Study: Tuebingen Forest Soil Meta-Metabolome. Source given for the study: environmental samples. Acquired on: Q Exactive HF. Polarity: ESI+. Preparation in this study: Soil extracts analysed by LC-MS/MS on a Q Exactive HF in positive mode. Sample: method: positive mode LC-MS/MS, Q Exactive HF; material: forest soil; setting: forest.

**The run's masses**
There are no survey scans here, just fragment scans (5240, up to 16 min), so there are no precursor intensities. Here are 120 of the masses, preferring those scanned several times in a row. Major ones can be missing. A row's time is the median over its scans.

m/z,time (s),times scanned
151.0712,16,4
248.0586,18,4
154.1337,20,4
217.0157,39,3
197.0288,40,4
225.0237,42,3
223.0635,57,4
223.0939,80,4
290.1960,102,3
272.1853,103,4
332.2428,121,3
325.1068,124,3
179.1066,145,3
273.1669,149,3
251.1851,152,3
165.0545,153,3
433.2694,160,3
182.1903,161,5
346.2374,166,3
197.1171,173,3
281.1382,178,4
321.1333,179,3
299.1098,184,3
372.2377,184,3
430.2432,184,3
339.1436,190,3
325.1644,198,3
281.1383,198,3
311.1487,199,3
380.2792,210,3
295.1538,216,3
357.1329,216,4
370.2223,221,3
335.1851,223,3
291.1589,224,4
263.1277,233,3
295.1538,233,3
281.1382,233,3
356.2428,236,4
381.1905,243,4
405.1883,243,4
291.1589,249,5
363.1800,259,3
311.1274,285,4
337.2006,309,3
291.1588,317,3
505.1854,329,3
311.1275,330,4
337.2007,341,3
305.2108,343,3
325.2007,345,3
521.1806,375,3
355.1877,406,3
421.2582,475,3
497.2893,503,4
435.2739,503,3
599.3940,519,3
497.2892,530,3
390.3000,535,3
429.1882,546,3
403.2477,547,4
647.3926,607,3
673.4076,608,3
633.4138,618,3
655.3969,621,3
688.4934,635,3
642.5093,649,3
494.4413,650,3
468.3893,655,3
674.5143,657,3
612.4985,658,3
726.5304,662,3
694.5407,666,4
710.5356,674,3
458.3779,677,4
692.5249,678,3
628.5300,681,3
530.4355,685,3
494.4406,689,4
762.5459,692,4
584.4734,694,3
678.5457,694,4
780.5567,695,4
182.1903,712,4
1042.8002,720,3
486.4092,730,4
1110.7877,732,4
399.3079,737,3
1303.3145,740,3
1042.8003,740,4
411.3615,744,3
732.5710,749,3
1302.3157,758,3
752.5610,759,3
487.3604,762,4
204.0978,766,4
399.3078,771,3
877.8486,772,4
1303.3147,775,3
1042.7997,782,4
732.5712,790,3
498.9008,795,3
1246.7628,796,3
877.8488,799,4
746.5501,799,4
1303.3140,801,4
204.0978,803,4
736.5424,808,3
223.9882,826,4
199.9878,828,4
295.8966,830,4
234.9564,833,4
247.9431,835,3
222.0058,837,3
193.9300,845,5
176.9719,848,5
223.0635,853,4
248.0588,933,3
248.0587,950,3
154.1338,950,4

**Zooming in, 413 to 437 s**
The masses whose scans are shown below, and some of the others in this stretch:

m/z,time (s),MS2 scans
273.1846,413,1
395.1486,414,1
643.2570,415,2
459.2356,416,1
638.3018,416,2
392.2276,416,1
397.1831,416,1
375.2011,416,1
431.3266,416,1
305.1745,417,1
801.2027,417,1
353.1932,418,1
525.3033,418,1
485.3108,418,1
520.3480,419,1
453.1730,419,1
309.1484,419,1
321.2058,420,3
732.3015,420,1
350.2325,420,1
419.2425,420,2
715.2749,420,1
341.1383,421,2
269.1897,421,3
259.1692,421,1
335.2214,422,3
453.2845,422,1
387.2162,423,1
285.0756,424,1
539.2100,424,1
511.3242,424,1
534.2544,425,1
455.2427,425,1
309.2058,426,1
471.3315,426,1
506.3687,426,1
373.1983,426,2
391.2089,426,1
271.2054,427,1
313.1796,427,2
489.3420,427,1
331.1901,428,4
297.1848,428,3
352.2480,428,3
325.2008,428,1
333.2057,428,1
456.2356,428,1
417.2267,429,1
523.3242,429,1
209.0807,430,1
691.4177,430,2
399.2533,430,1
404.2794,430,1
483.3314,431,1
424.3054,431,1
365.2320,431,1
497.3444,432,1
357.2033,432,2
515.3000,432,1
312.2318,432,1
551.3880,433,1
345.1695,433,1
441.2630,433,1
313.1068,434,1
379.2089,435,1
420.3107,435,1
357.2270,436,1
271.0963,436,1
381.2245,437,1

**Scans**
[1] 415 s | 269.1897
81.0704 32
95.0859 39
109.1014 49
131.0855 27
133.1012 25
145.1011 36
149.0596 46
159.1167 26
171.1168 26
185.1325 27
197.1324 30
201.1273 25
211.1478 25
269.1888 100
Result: Ion formula probably C19H25O+.
Annotated peaks:
- 269.1888: C19H25O+ (precursor)
- 211.1478: C16H19+ (loss of C3H6O)
- 201.1273: C14H17O+ (loss of C5H8)
- 197.1324: C15H17+ (loss of C4H8O)
- 185.1325: C14H17+ (loss of C5H8O)
- 109.1014: C8H13+ (loss of C11H12O)
- 95.0859: C7H11+ (loss of C12H14O)
- 81.0704: C6H9+ (loss of C13H16O)

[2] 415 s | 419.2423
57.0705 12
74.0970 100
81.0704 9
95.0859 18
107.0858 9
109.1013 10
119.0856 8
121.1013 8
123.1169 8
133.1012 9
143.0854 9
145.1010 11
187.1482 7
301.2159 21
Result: Ion formula probably C24H35O6+. Another ion of the same compound would help confirm this. Some main peaks are unassigned, so the spectrum may be mixed.

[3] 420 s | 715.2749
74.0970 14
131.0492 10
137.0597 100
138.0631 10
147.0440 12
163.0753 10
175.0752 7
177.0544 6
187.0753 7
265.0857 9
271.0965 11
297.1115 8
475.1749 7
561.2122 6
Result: C40H43O12+; most likely C40H42O12 as [M+H]+. No structure assigned.
Candidates for C40H42O12 [M+H]+, with the chance of each:
- COc1cc(C2OCC3C(c4cc(OC)c(O)c(-c5cc(C6OCC7C(c8ccc(O)c(OC)c8)OCC67)cc(OC)c5O)c4)OCC23)ccc1O: 10%
- COc1cc(CC2COC(=O)C2Cc2cc(OC)c(O)c(-c3cc(CC4COC(=O)C4Cc4ccc(O)c(OC)c4)cc(OC)c3O)c2)ccc1O (in silico): 3%
- none of these: 87%
Annotated peaks:
- 561.2122: C32H33O9+ (loss of C8H10O3)
- 475.1749: C28H27O7+
- 297.1115: C18H17O4+
- 271.0965: C16H15O4+
- 265.0857: C17H13O3+
- 187.0753: C12H11O2+
- 177.0544: C10H9O3+
- 175.0752: C11H11O2+
- 163.0753: C10H11O2+
- 147.0440: C9H7O2+
- 137.0597: C8H9O2+
- 131.0492: C9H7O+

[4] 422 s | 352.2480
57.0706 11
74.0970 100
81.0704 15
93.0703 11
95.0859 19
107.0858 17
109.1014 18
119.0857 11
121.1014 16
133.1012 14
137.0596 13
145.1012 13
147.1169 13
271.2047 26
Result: Composition C20H34NO4+; not identified further.
Annotated peaks:
- 137.0596: C8H9O2+
- 119.0857: C9H11+
- 109.1014: C8H13+
- 107.0858: C8H11+
- 95.0859: C7H11+
- 93.0703: C7H9+
- 81.0704: C6H9+
- 57.0706: C4H9+

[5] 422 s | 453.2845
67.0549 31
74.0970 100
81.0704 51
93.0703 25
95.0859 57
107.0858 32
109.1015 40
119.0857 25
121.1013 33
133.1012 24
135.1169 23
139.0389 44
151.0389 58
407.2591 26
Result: Small ions: 139.0389 C7H7O3+, 119.0857 C9H11+, 109.1015 C8H13+, 107.0858 C8H11+, 95.0859 C7H11+, 93.0703 C7H9+.

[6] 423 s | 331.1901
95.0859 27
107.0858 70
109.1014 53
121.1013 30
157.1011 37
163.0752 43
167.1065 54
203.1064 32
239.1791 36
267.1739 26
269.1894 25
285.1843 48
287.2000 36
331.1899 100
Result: Composition C20H27O4+; not identified further.
Annotated peaks:
- 331.1899: C20H27O4+ (precursor)
- 287.2000: C19H27O2+ (loss of CO2)
- 285.1843: C19H25O2+ (loss of CH2O2)
- 269.1894: C19H25O+ (loss of CH2O3)
- 267.1739: C19H23O+ (loss of CH2O2 + H2O)
- 239.1791: C18H23+ (loss of C2H4O4)
- 203.1064: C13H15O2+ (loss of C7H12O2)
- 167.1065: C10H15O2+ (loss of C10H12O2)
- 163.0752: C10H11O2+ (loss of C10H16O2)
- 109.1014: C8H13+
- 107.0858: C8H11+
- 95.0859: C7H11+

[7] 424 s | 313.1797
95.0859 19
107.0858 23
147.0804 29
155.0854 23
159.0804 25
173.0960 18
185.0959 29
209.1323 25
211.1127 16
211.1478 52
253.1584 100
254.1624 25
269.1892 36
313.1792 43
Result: Composition C20H25O3+; not identified further.
Annotated peaks:
- 313.1792: C20H25O3+ (precursor)
- 253.1584: C18H21O+ (loss of C2H4O2)
- 211.1478: C16H19+ (loss of C4H6O3)
- 211.1127: C15H15O+ (loss of C5H10O2)
- 209.1323: C16H17+ (loss of C4H8O3)
- 185.0959: C13H13O+ (loss of C7H12O2)
- 173.0960: C12H13O+ (loss of C8H12O2)
- 159.0804: C11H11O+ (loss of C9H14O2)
- 155.0854: C12H11+ (loss of C8H14O3)
- 107.0858: C8H11+
- 95.0859: C7H11+

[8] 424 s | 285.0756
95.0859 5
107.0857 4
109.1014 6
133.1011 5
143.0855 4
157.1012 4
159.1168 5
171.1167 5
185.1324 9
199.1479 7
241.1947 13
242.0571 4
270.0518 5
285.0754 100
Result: Small ions: 143.0855 C11H11+, 95.0859 C7H11+.

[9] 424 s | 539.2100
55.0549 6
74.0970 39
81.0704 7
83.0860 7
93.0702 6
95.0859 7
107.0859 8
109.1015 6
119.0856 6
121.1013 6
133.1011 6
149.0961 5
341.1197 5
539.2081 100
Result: Small ions: 119.0856 C9H11+, 109.1015 C8H13+, 107.0859 C8H11+, 95.0859 C7H11+, 93.0702 C7H9+, 83.0860 C6H11+, 81.0704 C6H9+.

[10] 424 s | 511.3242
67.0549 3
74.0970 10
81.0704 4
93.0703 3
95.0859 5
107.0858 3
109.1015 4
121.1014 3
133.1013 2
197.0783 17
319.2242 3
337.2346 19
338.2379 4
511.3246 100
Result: Small ions: 109.1015 C8H13+, 107.0858 C8H11+, 95.0859 C7H11+, 93.0703 C7H9+, 81.0704 C6H9+.

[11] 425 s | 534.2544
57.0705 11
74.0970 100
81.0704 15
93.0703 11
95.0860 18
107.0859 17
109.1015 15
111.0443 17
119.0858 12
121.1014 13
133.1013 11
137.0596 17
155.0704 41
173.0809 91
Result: Small ions: 173.0809 C8H13O4+, 155.0704 C8H11O3+, 119.0858 C9H11+, 111.0443 C6H7O2+, 109.1015 C8H13+, 107.0859 C8H11+, 95.0860 C7H11+, 93.0703 C7H9+, 81.0704 C6H9+.

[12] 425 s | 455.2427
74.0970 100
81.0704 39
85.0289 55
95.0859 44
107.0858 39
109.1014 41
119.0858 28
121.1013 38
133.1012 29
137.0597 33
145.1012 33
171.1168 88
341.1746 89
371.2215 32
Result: Small ions: 119.0858 C9H11+, 109.1014 C8H13+, 107.0858 C8H11+, 95.0859 C7H11+, 85.0289 C4H5O2+.

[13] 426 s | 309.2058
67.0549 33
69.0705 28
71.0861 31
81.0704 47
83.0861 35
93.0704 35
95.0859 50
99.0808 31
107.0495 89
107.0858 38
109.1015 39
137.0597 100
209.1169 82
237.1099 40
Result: C18H29O4+; most likely C18H28O4 as [M+H]+. No structure assigned.
Annotated peaks:
- 209.1169: C12H17O3+ (loss of C6H12O)
- 137.0597: C8H9O2+ (loss of C10H20O2)
- 109.1015: C8H13+
- 107.0858: C8H11+
- 107.0495: C7H7O+
- 99.0808: C6H11O+
- 95.0859: C7H11+
- 93.0704: C7H9+
- 83.0861: C6H11+
- 81.0704: C6H9+
- 71.0861: C5H11+
- 69.0705: C5H9+
- 67.0549: C5H7+

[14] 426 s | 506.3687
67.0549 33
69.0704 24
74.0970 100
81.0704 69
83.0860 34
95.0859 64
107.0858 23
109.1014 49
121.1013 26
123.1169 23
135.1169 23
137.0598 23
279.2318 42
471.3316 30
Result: Precursor loses H2O + NH3 to 471.3316. Small ions: 137.0598 C8H9O2+, 123.1169 C9H15+, 109.1014 C8H13+, 107.0858 C8H11+, 95.0859 C7H11+, 83.0860 C6H11+, 81.0704 C6H9+.

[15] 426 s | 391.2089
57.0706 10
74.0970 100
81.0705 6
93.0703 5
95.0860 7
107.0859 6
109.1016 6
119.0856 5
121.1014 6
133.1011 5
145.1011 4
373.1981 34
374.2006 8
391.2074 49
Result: C20H32NaO6+; most likely C20H32O6 as [M+Na]+. No structure assigned. Some main peaks are unassigned, so the spectrum may be mixed.

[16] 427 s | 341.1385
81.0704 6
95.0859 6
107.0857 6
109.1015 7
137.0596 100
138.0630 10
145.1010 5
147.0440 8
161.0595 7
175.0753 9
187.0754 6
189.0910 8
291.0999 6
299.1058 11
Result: Composition C20H21O5+; not identified further.
Annotated peaks:
- 189.0910: C12H13O2+ (loss of C8H8O3)
- 187.0754: C12H11O2+ (loss of C8H10O3)
- 175.0753: C11H11O2+ (loss of C9H10O3)
- 161.0595: C10H9O2+ (loss of C10H12O3)
- 147.0440: C9H7O2+ (loss of C11H14O3)
- 137.0596: C8H9O2+
- 109.1015: C8H13+
- 107.0857: C8H11+
- 95.0859: C7H11+
- 81.0704: C6H9+

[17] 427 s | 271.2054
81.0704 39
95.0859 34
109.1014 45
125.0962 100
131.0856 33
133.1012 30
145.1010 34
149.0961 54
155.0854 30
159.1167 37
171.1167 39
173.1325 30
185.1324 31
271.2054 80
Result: Composition C19H27O+; not identified further.
Annotated peaks:
- 271.2054: C19H27O+ (precursor)
- 185.1324: C14H17+ (loss of C5H10O)
- 155.0854: C12H11+ (loss of C7H16O)
- 125.0962: C8H13O+ (loss of C11H14)
- 109.1014: C8H13+ (loss of C11H14O)
- 95.0859: C7H11+ (loss of C12H16O)
- 81.0704: C6H9+ (loss of C13H18O)

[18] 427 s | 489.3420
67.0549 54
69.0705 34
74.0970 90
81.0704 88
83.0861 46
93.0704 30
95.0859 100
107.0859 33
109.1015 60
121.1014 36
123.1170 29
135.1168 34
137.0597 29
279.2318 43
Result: Small ions: 137.0597 C8H9O2+, 123.1170 C9H15+, 109.1015 C8H13+, 107.0859 C8H11+, 95.0859 C7H11+, 93.0704 C7H9+, 83.0861 C6H11+, 81.0704 C6H9+.

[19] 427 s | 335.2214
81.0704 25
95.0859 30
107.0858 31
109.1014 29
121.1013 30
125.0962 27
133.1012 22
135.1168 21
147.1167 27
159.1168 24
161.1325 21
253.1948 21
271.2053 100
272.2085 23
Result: C20H31O4+; most likely C20H30O4 as [M+H]+. No structure assigned.
Candidates for C20H30O4 [M+H]+, with the chance of each:
- C=CC1(C)CC(O)C2(CCC3C(C)(C(=O)O)CCCC3(C)C2=O)C1: 12%
- CC1(C(=O)O)CCCC2(C)C3CCC4CC3(CCC12)CC4C(=O)O: 10%
- Agathic acid, C=C1CCC2C(C)(C(=O)O)CCCC2(C)C1CCC(C)=CC(=O)O: 5%
- CC12CCC3C4(C)CCCC(C)(C(=O)O)C4CCC3(C1)C(O)C2=O: 4%
- CC1C(=O)C23CCC4C(C)(C(=O)O)CCCC4(C)C2(O)CCC1C3: 4%
- none of these: 65%
Annotated peaks:
- 271.2053: C19H27O+ (loss of CH2O2 + H2O)
- 253.1948: C19H25+
- 161.1325: C12H17+ (loss of C8H14O4)
- 125.0962: C8H13O+
- 109.1014: C8H13+
- 107.0858: C8H11+
- 95.0859: C7H11+
- 81.0704: C6H9+

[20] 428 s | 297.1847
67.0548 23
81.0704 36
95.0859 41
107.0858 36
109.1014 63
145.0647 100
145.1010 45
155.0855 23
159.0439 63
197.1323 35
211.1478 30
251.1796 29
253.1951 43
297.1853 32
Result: Composition C20H25O2+; not identified further.
Annotated peaks:
- 297.1853: C20H25O2+ (precursor)
- 253.1951: C19H25+ (loss of CO2)
- 251.1796: C19H23+ (loss of CH2O2)
- 211.1478: C16H19+ (loss of C4H6O2)
- 197.1323: C15H17+ (loss of C5H8O2)
- 159.0439: C10H7O2+ (loss of C10H18)
- 155.0855: C12H11+ (loss of C8H14O2)
- 145.0647: C10H9O+ (loss of C10H16O)
- 109.1014: C8H13+ (loss of C12H12O2)
- 107.0858: C8H11+ (loss of C12H14O2)
- 95.0859: C7H11+
- 81.0704: C6H9+
- 67.0548: C5H7+

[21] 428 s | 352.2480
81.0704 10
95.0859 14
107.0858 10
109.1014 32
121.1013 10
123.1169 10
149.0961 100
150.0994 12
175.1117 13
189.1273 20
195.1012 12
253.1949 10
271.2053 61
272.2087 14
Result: Composition C20H34NO4+; not identified further.
Annotated peaks:
- 271.2053: C19H27O+
- 253.1949: C19H25+
- 195.1012: C11H15O3+ (loss of C9H19NO)
- 189.1273: C13H17O+ (loss of C7H17NO3)
- 175.1117: C12H15O+ (loss of C8H19NO3)
- 123.1169: C9H15+
- 109.1014: C8H13+
- 107.0858: C8H11+
- 95.0859: C7H11+
- 81.0704: C6H9+

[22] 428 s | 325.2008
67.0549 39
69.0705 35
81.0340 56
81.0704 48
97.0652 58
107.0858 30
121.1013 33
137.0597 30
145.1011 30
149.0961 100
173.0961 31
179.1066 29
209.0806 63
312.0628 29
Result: C18H29O5+; most likely C18H28O5 as [M+H]+. No structure assigned.
Annotated peaks:
- 209.0806: C11H13O4+ (loss of C7H16O)
- 179.1066: C11H15O2+ (loss of C7H14O3)
- 173.0961: C12H13O+
- 137.0597: C8H9O2+ (loss of C10H20O3)
- 107.0858: C8H11+
- 97.0652: C6H9O+
- 81.0704: C6H9+
- 81.0340: C5H5O+
- 69.0705: C5H9+
- 67.0549: C5H7+

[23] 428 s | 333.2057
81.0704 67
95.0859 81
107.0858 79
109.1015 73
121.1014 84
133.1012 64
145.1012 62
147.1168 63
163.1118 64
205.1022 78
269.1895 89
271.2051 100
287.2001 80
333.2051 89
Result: Composition C20H29O4+; not identified further.
Annotated peaks:
- 333.2051: C20H29O4+ (precursor)
- 287.2001: C19H27O2+ (loss of CH2O2)
- 271.2051: C19H27O+ (loss of CH2O3)
- 269.1895: C19H25O+ (loss of CH2O2 + H2O)
- 163.1118: C11H15O+ (loss of C9H14O3)
- 109.1015: C8H13+
- 107.0858: C8H11+
- 95.0859: C7H11+
- 81.0704: C6H9+

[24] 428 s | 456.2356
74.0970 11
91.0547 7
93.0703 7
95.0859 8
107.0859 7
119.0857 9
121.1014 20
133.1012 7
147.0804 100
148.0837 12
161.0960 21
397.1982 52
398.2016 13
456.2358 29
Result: Small ions: 119.0857 C9H11+, 107.0859 C8H11+, 95.0859 C7H11+, 93.0703 C7H9+, 91.0547 C7H7+. Formula candidates: C19H39NO9P+, score 0.39.

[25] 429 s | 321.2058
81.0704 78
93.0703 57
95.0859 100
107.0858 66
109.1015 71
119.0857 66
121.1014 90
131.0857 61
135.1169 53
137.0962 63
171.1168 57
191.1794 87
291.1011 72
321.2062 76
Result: Level 3: C19H28O4 | [M+H]+ | 3-HYDROXY-4-(SUCCIN-2-YL)-CARYOLANE delta-LACTONE or isomer | CC12CCC3C(CC3(C)C)C3(C1)OC(=O)CC(C(=O)O)C3CC2.
Annotated peaks:
- 321.2062: C19H29O4+ (precursor)
- 119.0857: C9H11+
- 109.1015: C8H13+
- 107.0858: C8H11+
- 95.0859: C7H11+
- 93.0703: C7H9+
- 81.0704: C6H9+

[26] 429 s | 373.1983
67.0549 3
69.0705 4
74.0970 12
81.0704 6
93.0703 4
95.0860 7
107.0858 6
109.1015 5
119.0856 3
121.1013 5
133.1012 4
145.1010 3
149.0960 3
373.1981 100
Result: C20H30NaO5+; most likely C20H30O5 as [M+Na]+. No structure assigned.
Annotated peaks:
- 373.1981: C20H30NaO5+ (precursor)
- 119.0856: C9H11+
- 109.1015: C8H13+
- 107.0858: C8H11+
- 95.0860: C7H11+
- 93.0703: C7H9+
- 81.0704: C6H9+
- 69.0705: C5H9+
- 67.0549: C5H7+

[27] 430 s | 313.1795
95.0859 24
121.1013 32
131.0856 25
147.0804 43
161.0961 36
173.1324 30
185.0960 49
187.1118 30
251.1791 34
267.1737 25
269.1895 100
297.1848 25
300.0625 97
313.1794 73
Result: Composition C20H25O3+; not identified further.
Annotated peaks:
- 313.1794: C20H25O3+ (precursor)
- 269.1895: C19H25O+ (loss of CO2)
- 267.1737: C19H23O+ (loss of CH2O2)
- 251.1791: C19H23+ (loss of CH2O3)
- 187.1118: C13H15O+ (loss of C7H10O2)
- 185.0960: C13H13O+ (loss of C7H12O2)
- 161.0961: C11H13O+ (loss of C9H12O2)
- 95.0859: C7H11+

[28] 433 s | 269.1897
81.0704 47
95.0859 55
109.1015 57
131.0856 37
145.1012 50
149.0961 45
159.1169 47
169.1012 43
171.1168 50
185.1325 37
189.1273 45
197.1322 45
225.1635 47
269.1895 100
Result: Composition C19H25O+; not identified further.
Annotated peaks:
- 269.1895: C19H25O+ (precursor)
- 225.1635: C17H21+ (loss of C2H4O)
- 197.1322: C15H17+ (loss of C4H8O)
- 189.1273: C13H17O+ (loss of C6H8)
- 185.1325: C14H17+ (loss of C5H8O)
- 169.1012: C13H13+ (loss of C6H12O)
- 109.1015: C8H13+ (loss of C11H12O)
- 95.0859: C7H11+ (loss of C12H14O)
- 81.0704: C6H9+ (loss of C13H16O)

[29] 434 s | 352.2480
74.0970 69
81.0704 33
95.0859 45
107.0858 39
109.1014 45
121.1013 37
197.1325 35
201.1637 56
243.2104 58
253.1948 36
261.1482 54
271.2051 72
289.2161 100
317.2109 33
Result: Composition C20H34NO4+; not identified further.
Annotated peaks:
- 317.2109: C20H29O3+ (loss of H2O + NH3)
- 289.2161: C19H29O2+ (loss of CH5NO2)
- 271.2051: C19H27O+
- 253.1948: C19H25+
- 243.2104: C18H27+ (loss of C2H7NO4)
- 201.1637: C15H21+ (loss of C5H13NO4)
- 109.1014: C8H13+
- 107.0858: C8H11+
- 95.0859: C7H11+
- 81.0704: C6H9+

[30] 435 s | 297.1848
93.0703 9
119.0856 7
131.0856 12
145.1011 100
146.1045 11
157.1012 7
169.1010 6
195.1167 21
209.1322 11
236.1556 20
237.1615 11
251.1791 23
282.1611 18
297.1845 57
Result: Composition C20H25O2+; not identified further.
Annotated peaks:
- 297.1845: C20H25O2+ (precursor)
- 282.1611: C19H22O2+•
- 251.1791: C19H23+ (loss of CH2O2)
- 236.1556: C18H20+•
- 209.1322: C16H17+ (loss of C4H8O2)
- 195.1167: C15H15+ (loss of C5H10O2)
- 169.1010: C13H13+ (loss of C7H12O2)
- 119.0856: C9H11+ (loss of C11H14O2)
- 93.0703: C7H9+

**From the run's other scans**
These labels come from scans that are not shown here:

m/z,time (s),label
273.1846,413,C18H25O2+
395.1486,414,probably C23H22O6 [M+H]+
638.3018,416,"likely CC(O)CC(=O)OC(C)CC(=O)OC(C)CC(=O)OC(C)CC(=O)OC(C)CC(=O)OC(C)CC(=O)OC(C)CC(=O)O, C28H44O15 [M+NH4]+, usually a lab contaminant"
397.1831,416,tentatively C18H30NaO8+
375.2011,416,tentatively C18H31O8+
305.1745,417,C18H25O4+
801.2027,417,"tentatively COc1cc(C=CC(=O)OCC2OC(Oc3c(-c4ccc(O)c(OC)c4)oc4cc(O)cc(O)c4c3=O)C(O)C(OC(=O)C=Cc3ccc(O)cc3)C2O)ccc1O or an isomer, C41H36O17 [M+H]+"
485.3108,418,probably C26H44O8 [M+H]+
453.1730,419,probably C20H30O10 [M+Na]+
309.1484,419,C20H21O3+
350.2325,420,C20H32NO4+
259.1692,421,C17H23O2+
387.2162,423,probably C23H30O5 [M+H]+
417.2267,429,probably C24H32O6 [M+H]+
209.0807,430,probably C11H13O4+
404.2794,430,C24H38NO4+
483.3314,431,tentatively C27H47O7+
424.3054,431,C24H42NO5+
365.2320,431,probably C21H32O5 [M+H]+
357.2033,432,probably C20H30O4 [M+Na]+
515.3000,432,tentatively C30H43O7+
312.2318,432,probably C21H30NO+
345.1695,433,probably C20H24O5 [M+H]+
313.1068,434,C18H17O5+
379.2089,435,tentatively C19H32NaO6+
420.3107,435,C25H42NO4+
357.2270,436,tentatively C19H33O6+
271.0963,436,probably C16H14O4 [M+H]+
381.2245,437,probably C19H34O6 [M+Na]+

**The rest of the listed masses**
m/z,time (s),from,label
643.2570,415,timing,"probably [M+Na]+ of the molecule that gives 638.3018 (C28H44O15), usually a lab contaminant"
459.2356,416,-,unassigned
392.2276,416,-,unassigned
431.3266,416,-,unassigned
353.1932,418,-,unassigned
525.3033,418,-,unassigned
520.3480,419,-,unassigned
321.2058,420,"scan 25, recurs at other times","tentatively 3-HYDROXY-4-(SUCCIN-2-YL)-CARYOLANE delta-LACTONE or an isomer, C19H28O4 [M+H]+ (perhaps background, or a peak's tail)"
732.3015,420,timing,probably [M+NH4]+ of the molecule that gives 715.2749 (C40H42O12)
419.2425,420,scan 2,tentatively C24H35O6+ (the spectrum may be mixed)
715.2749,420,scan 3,probably C40H42O12 [M+H]+
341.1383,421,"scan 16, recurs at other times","C20H21O5+ (perhaps background, or a peak's tail)"
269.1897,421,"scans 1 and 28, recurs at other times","tentatively C19H25O+ (perhaps background, or a peak's tail)"
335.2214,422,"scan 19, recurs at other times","probably C20H30O4 [M+H]+ (perhaps background, or a peak's tail)"
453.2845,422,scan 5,unassigned
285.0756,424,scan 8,unassigned
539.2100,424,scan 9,unassigned
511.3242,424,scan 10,unassigned
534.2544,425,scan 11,unassigned
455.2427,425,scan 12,unassigned
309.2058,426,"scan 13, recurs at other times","probably C18H28O4 [M+H]+ (perhaps background, or a peak's tail)"
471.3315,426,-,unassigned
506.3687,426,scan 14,unassigned
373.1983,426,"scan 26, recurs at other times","probably C20H30O5 [M+Na]+ (perhaps background, or a peak's tail)"
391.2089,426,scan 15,probably C20H32O6 [M+Na]+ (the spectrum may be mixed)
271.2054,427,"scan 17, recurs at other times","C19H27O+ (perhaps background, or a peak's tail)"
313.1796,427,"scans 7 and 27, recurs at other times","C20H25O3+ (perhaps background, or a peak's tail)"
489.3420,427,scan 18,unassigned
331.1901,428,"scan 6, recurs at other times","C20H27O4+ (perhaps background, or a peak's tail)"
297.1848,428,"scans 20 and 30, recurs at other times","C20H25O2+ (perhaps background, or a peak's tail)"
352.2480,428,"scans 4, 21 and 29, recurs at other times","C20H34NO4+ (perhaps background, or a peak's tail)"
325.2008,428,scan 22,probably C18H28O5 [M+H]+
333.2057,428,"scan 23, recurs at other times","C20H29O4+ (perhaps background, or a peak's tail)"
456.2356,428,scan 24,unassigned
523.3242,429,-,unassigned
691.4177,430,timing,probably [2M+Na]+ of the molecule that gives 357.2033 (C20H30O4)
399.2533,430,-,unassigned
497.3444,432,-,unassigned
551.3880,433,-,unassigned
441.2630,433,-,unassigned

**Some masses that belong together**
- At 416 s, 2 masses probably come from one molecule, likely CC(O)CC(=O)OC(C)CC(=O)OC(C)CC(=O)OC(C)CC(=O)OC(C)CC(=O)OC(C)CC(=O)OC(C)CC(=O)O (C28H44O15), usually a lab contaminant: 638.3018 [M+NH4]+ and 643.2570 [M+Na]+.
- At 420 s, 2 masses probably come from one molecule, C40H42O12: 715.2749 [M+H]+ and 732.3015 [M+NH4]+.
- At 432 s, 2 masses probably come from one molecule, C20H30O4: 357.2033 [M+Na]+ and 691.4177 [2M+Na]+.